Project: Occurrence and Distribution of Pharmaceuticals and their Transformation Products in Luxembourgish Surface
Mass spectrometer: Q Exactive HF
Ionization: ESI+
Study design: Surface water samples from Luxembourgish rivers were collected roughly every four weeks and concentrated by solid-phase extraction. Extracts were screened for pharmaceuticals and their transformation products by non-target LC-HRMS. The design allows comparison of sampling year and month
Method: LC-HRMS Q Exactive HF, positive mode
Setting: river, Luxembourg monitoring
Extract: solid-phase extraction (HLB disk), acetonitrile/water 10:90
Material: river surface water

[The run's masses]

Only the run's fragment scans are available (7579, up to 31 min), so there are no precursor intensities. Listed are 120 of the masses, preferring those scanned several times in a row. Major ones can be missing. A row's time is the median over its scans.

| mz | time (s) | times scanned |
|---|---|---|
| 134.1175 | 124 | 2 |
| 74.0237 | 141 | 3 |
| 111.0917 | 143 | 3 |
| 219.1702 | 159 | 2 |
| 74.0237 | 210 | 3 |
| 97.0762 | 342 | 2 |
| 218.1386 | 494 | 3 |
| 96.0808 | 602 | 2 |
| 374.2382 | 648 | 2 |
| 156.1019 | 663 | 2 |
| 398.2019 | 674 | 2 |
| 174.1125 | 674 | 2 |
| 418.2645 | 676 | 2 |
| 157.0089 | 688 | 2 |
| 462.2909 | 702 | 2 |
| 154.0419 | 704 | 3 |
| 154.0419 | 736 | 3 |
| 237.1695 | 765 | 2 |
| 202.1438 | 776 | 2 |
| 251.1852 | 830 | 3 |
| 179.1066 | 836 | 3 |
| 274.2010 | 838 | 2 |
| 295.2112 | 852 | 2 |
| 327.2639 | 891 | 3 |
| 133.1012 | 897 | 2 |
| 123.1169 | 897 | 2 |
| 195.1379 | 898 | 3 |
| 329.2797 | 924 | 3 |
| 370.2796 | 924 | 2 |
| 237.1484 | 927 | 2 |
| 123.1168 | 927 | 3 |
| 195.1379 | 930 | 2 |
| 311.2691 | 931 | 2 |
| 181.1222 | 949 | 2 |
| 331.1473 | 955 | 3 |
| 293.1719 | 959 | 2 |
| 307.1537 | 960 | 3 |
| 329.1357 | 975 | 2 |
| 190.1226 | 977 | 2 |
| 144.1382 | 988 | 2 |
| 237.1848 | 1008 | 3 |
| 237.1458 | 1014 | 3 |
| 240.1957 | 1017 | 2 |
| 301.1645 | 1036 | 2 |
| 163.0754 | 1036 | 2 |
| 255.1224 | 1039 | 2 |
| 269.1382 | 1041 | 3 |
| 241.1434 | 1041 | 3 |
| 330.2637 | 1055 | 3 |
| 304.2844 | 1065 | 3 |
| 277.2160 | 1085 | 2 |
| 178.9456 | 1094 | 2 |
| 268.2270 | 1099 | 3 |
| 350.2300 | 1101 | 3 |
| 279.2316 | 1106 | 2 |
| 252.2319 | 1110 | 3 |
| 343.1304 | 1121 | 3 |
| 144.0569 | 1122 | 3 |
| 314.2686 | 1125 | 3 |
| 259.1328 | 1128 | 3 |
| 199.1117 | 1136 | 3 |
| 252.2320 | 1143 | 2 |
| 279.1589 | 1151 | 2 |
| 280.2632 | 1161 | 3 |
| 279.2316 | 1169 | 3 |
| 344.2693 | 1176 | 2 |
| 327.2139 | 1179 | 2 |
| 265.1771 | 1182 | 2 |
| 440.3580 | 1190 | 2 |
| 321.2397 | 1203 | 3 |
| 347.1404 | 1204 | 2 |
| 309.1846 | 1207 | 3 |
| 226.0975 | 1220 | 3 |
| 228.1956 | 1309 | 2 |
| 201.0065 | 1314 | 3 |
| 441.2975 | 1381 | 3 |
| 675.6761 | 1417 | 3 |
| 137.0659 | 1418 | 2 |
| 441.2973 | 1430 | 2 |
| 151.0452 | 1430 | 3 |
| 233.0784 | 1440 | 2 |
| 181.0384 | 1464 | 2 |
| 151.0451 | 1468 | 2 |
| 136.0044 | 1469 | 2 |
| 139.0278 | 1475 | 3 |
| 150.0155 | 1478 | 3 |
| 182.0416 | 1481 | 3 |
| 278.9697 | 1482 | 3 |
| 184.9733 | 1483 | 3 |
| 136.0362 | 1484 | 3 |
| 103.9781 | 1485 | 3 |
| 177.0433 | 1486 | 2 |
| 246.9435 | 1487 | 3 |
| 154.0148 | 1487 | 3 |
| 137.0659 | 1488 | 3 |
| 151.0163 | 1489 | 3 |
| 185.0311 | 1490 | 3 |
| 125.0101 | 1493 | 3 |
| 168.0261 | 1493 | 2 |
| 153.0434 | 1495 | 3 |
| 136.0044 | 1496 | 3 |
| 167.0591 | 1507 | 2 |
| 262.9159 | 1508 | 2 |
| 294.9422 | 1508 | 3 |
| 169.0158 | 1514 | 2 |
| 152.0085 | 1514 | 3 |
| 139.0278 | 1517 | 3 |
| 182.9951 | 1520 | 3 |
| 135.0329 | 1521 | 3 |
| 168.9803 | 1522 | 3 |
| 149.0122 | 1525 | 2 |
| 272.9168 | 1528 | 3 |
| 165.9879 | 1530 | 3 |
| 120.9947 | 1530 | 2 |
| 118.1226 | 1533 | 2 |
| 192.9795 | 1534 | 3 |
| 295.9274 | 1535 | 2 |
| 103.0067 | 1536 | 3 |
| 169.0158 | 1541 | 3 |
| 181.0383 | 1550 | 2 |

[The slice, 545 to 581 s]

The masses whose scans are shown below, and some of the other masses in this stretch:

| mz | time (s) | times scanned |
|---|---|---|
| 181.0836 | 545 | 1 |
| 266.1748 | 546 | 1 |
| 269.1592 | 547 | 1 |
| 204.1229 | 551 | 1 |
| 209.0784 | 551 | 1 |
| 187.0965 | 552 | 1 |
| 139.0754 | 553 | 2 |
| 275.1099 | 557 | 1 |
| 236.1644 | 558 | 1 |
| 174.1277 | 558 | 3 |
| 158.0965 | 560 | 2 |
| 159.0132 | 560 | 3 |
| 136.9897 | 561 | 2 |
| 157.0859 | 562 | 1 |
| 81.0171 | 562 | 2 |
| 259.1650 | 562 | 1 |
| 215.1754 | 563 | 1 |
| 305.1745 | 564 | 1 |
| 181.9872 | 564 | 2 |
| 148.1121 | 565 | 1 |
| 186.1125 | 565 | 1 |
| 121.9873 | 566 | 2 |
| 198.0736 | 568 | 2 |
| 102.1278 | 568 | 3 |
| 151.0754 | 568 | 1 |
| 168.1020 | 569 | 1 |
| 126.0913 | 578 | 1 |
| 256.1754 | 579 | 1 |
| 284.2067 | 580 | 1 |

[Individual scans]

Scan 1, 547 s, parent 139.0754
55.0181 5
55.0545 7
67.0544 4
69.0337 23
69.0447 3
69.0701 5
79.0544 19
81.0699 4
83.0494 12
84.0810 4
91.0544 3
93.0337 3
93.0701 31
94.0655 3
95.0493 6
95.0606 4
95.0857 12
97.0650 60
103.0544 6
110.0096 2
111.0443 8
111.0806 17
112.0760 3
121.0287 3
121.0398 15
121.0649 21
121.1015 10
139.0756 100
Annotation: The ion is C8H11O2+. (p = 1.00).
Peaks:
- 139.0756 = precursor
- 121.0649 = C8H9O+ (H2O lost)
- 111.0806 = C7H11O+ (CO lost)
- 111.0443 = C6H7O2+ (C2H4 lost)
- 103.0544 = C8H7+ (2 H2O lost)
- 97.0650 = C6H9O+ (C2H2O lost)
- 95.0857 = C7H11+ (CO2 lost)
- 95.0493 = C6H7O+ (C2H4O lost)
- 93.0701 = C7H9+ (CH2O2 lost)
- 93.0337 = C6H5O+ (C2H6O lost)
- 91.0544 = C7H7+ (CH4O2 lost)
- 83.0494 = C5H7O+ (C3H4O lost)
- 81.0699 = C6H9+ (C2H2O2 lost)
- 79.0544 = C6H7+ (C2H4O2 lost)
- 69.0701 = C5H9+ (C3H2O2 lost)
- 69.0337 = C4H5O+ (C4H6O lost)
- 67.0544 = C5H7+ (C3H4O2 lost)
- 55.0545 = C4H7+ (C4H4O2 lost)
- 55.0181 = C3H3O+ (C5H8O lost)

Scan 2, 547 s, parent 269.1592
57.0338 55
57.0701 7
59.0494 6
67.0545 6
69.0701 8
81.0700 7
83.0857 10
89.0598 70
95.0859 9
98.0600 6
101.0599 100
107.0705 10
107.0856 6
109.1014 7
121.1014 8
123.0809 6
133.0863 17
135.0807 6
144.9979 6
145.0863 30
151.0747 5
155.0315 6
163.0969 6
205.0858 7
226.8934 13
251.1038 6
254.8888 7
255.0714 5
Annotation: Likely formula C11H24O7 ([M+H]+, ion C11H25O7+). (p = 0.91).
Possible structures for C11H24O7 [M+H]+ (probability):
- 1,3-bis[2-(2-hydroxyethoxy)ethoxy]propan-2-ol, OCCOCCOCC(O)COCCOCCO, p=21%
- 2-[2-[2,3-bis(2-hydroxyethoxy)propoxy]ethoxy]ethanol, OCCOCCOCC(COCCO)OCCO, p=9%
- 2-[2-[1,3-bis(2-hydroxyethoxy)propan-2-yloxy]ethoxy]ethanol, OCCOCCOC(COCCO)COCCO, p=7%
- OCCOCCOCC(CO)OCCOCCO (in silico), p=3%
- other, p=60%
Peaks:
- 163.0969 = C7H15O4+ (C4H10O3 lost)
- 151.0747 = C9H11O2+
- 145.0863 = C7H13O3+
- 135.0807 = C9H11O+
- 133.0863 = C6H13O3+ (C5H12O4 lost)
- 123.0809 = C8H11O+
- 121.1014 = C9H13+
- 109.1014 = C8H13+
- 107.0856 = C8H11+
- 107.0705 = C4H11O3+ (C7H14O4 lost)
- 101.0599 = C5H9O2+
- 95.0859 = C7H11+
- 89.0598 = C4H9O2+ (C7H16O5 lost)
- 83.0857 = C6H11+
- 81.0700 = C6H9+
- 69.0701 = C5H9+
- 67.0545 = C5H7+
- 59.0494 = C3H7O+
- 57.0701 = C4H9+
- 57.0338 = C3H5O+

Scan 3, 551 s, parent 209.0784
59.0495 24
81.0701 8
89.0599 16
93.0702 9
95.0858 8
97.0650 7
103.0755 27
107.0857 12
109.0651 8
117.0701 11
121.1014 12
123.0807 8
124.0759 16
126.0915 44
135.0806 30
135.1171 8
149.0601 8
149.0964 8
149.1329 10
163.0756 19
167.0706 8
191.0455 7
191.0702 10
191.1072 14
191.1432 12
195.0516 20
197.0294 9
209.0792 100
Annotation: The ion is C9H14NaO4+. This ion alone may not settle the call. (p = 0.96).
Peaks:
- 209.0792 = precursor
- 167.0706 = C9H11O3+
- 149.0601 = C9H9O2+
- 135.0806 = C9H11O+
- 123.0807 = C8H11O+ (CH3NaO3 lost)
- 117.0701 = C9H9+
- 109.0651 = C7H9O+ (C2H5NaO3 lost)
- 107.0857 = C8H11+ (CH3NaO4 lost)
- 103.0755 = C5H11O2+ (C4H3NaO2 lost)
- 97.0650 = C6H9O+ (C3H5NaO3 lost)
- 95.0858 = C7H11+ (C2H3NaO4 lost)
- 93.0702 = C7H9+ (C2H5NaO4 lost)
- 89.0599 = C4H9O2+ (C5H5NaO2 lost)
- 81.0701 = C6H9+ (C3H5NaO4 lost)
- 59.0495 = C3H7O+ (C6H7NaO3 lost)

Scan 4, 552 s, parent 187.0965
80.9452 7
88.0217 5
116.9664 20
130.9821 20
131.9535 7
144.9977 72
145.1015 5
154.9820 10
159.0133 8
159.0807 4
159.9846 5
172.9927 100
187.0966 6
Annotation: Best ion formula, uncertain: C9H15O4+. This ion alone may not settle the call. Much of the strong signal is not assigned to this ion.

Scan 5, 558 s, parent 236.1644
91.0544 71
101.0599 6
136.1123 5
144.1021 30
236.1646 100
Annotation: Likely formula C14H22NO2 ([M]+, ion C14H22NO2+). (p = 0.72).
Possible structures for C14H22NO2 [M]+ (probability):
- C[N+](C)(CCCCC(=O)O)Cc1ccccc1 (in silico), p=17%
- other, p=83%
Peaks:
- 236.1646 = precursor
- 144.1021 = C7H14NO2+ (C7H8 lost)
- 136.1123 = C9H14N+ (C5H8O2 lost)
- 101.0599 = C5H9O2+ (C9H13N lost)
- 91.0544 = C7H7+ (C7H15NO2 lost)

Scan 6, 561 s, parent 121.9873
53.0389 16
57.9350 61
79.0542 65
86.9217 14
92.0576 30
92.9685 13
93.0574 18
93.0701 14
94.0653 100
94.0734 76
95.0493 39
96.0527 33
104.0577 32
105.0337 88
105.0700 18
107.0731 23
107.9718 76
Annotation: Formula: undetermined. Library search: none.

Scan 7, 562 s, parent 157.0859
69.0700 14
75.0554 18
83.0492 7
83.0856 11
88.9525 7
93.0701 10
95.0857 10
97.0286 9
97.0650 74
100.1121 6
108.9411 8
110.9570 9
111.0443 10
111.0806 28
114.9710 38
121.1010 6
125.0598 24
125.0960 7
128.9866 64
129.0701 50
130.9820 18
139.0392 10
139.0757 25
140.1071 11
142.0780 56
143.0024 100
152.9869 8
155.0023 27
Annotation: Likely formula C8H12O3 ([M+H]+, ion C8H13O3+).

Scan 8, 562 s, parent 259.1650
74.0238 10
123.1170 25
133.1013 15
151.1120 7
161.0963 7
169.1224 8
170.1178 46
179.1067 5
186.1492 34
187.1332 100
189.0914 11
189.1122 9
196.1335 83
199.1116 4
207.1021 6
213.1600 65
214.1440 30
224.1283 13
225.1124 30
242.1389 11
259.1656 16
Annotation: Likely formula C12H22N2O4 ([M+H]+, ion C12H23N2O4+). (p = 0.88).
Peaks:
- 259.1656 = precursor
- 242.1389 = C12H20NO4+ (NH3 lost)
- 224.1283 = C12H18NO3+ (H2O + NH3 lost)
- 214.1440 = C11H20NO3+ (CH3NO lost)
- 213.1600 = C11H21N2O2+ (CH2O2 lost)
- 196.1335 = C11H18NO2+ (CH5NO2 lost)
- 189.1122 = C9H17O4+ (C3H6N2 lost)
- 187.1332 = C10H19O3+ (C2H4N2O lost)
- 186.1492 = C10H20NO2+ (C2H3NO2 lost)
- 179.1067 = C11H15O2+
- 170.1178 = C9H16NO2+ (C3H7NO2 lost)
- 169.1224 = C10H17O2+ (C2H6N2O2 lost)
- 161.0963 = C11H13O+
- 151.1120 = C10H15O+ (C2H8N2O3 lost)
- 133.1013 = C10H13+
- 123.1170 = C9H15+ (C3H8N2O4 lost)
- 74.0238 = C2H4NO2+ (C10H19NO2 lost)

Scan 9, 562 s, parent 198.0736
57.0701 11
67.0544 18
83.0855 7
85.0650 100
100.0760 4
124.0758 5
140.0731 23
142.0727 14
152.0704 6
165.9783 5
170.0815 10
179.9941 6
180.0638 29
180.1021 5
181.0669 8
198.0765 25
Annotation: Best ion formula, uncertain: C9H12NO4+. (p = 0.88).
Peaks:
- 198.0765 = precursor
- 170.0815 = C8H12NO3+ (CO lost)
- 152.0704 = C8H10NO2+ (CH2O2 lost)
- 124.0758 = C7H10NO+ (C2H2O3 lost)
- 100.0760 = C5H10NO+ (C4H2O3 lost)
- 85.0650 = C5H9O+ (C4H3NO3 lost)
- 83.0855 = C6H11+ (C3HNO4 lost)
- 67.0544 = C5H7+ (C4H5NO4 lost)
- 57.0701 = C4H9+ (C5H3NO4 lost)

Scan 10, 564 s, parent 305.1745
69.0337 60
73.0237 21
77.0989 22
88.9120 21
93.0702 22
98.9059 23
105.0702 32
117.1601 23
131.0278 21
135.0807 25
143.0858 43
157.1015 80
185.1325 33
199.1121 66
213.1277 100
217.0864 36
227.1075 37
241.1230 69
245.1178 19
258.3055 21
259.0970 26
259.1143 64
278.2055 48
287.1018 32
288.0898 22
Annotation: Best ion formula, uncertain: C18H25O4+. (p = 0.84).
Peaks:
- 245.1178 = C15H17O3+ (C3H8O lost)
- 241.1230 = C16H17O2+
- 227.1075 = C15H15O2+
- 217.0864 = C13H13O3+ (C5H12O lost)
- 213.1277 = C15H17O+ (C3H8O3 lost)
- 199.1121 = C14H15O+ (C4H10O3 lost)
- 185.1325 = C14H17+ (C4H8O4 lost)
- 157.1015 = C12H13+ (C6H12O4 lost)
- 143.0858 = C11H11+ (C7H14O4 lost)
- 135.0807 = C9H11O+ (C9H14O3 lost)
- 105.0702 = C8H9+
- 93.0702 = C7H9+
- 69.0337 = C4H5O+

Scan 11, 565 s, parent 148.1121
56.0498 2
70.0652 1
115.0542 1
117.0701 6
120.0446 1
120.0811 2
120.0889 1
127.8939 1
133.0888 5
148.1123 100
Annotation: The ion is C10H14N+. (p = 1.00).
Peaks:
- 148.1123 = precursor
- 120.0811 = C8H10N+ (C2H4 lost)
- 117.0701 = C9H9+ (CH5N lost)
- 70.0652 = C4H8N+ (C6H6 lost)
- 56.0498 = C3H6N+ (C7H8 lost)

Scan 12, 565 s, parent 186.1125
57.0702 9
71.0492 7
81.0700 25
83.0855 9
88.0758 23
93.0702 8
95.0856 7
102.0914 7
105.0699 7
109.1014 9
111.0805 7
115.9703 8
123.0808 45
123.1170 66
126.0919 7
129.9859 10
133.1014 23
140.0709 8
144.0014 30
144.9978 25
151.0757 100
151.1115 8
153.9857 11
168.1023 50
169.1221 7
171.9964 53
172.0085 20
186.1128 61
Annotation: The ion is C9H16NO3+. (p = 1.00).
Peaks:
- 186.1128 = precursor
- 168.1023 = C9H14NO2+ (H2O lost)
- 151.0757 = C9H11O2+ (H2O + NH3 lost)
- 123.0808 = C8H11O+ (CH5NO2 lost)
- 111.0805 = C7H11O+ (C2H5NO2 lost)
- 109.1014 = C8H13+ (CH3NO3 lost)
- 105.0699 = C8H9+
- 95.0856 = C7H11+ (C2H5NO3 lost)
- 93.0702 = C7H9+ (C2H7NO3 lost)
- 83.0855 = C6H11+ (C3H5NO3 lost)
- 81.0700 = C6H9+ (C3H7NO3 lost)
- 71.0492 = C4H7O+ (C5H9NO2 lost)
- 57.0702 = C4H9+ (C5H7NO3 lost)

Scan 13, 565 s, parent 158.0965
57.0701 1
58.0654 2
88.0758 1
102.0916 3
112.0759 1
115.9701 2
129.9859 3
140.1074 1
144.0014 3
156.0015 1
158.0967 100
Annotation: Best ion formula, uncertain: C11H12N+. This ion alone may not settle the call.

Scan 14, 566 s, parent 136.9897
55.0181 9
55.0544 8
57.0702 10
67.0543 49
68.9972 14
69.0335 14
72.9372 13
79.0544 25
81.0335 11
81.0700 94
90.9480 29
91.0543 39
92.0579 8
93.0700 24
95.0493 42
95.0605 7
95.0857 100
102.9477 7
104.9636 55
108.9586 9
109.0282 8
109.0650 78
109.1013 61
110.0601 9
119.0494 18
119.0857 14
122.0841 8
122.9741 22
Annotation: Reads as iron adduct ion (FeC2H9O3+). A better scan would help confirm this. (p = 0.95)

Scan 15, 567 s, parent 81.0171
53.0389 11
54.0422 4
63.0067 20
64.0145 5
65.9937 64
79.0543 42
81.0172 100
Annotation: Neutral losses: H2O to 63.0067. Formula: undetermined. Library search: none.

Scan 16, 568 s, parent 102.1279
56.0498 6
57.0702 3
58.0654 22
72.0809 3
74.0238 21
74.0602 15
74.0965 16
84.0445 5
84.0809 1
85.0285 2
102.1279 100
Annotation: Likely formula C6H15N ([M+H]+, ion C6H16N+).

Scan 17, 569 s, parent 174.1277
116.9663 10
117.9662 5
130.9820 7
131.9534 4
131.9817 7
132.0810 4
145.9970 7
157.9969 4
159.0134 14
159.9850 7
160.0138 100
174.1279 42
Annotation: Best ion formula, uncertain: C12H16N+. This ion alone may not settle the call. Much of the strong signal is not assigned to this ion.

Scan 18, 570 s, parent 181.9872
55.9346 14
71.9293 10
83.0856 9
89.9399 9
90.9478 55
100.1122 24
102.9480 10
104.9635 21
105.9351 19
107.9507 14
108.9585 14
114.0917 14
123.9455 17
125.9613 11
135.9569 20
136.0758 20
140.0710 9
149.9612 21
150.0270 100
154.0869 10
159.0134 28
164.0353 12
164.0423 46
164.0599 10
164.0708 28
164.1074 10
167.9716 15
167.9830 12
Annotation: Likely inorganic or metal-containing ion. A better scan would help confirm this. (p = 0.78)

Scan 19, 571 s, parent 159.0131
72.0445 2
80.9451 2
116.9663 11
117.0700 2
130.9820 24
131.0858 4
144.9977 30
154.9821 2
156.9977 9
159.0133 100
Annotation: Neutral losses: C2H4 to 130.9820, C3H6 to 116.9663. Formula: undetermined. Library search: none.

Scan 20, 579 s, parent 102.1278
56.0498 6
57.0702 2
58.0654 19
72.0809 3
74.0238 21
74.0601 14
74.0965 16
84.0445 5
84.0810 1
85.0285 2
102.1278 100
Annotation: Likely formula C6H15N ([M+H]+, ion C6H16N+).

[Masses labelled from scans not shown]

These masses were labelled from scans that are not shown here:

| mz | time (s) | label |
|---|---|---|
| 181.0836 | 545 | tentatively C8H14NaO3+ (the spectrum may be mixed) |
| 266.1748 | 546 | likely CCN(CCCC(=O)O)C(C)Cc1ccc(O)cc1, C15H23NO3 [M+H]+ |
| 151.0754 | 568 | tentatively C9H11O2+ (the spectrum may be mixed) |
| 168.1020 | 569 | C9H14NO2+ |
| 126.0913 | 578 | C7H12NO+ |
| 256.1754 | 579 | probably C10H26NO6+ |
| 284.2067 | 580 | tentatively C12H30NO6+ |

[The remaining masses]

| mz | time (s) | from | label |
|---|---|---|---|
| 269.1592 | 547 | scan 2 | probably C11H24O7 [M+H]+, in a PEG-type series, so probably a contaminant |
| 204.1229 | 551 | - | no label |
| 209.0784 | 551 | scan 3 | probably C9H14NaO4+ |
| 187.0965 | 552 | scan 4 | tentatively C9H15O4+ (the spectrum may be mixed) |
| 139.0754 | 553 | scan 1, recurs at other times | C8H11O2+ (perhaps background, or a peak's tail) |
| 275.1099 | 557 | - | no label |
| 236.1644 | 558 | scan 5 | probably C14H22NO2 [M]+ |
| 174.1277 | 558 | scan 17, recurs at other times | tentatively C12H16N+ (the spectrum may be mixed) (perhaps background, or a peak's tail) |
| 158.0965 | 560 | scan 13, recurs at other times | tentatively C11H12N+ (perhaps background, or a peak's tail) |
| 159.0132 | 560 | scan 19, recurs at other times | no label (perhaps background, or a peak's tail) |
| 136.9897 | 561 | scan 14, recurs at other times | probably an iron adduct ion (perhaps background, or a peak's tail) |
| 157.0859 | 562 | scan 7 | probably C8H12O3 [M+H]+ |
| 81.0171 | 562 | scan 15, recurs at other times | no label (perhaps background, or a peak's tail) |
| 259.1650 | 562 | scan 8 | probably C12H22N2O4 [M+H]+ |
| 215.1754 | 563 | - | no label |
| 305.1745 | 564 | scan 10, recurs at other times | tentatively C18H25O4+ (perhaps background, or a peak's tail) |
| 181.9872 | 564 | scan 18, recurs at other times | probably an inorganic or metal-containing ion (perhaps background, or a peak's tail) |
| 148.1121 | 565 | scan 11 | C10H14N+ |
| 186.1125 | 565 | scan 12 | C9H16NO3+ |
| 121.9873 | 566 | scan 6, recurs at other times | no label (perhaps background, or a peak's tail) |
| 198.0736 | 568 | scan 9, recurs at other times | tentatively C9H12NO4+ (perhaps background, or a peak's tail) |
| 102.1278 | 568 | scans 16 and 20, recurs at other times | probably C6H15N [M+H]+ (perhaps background, or a peak's tail) |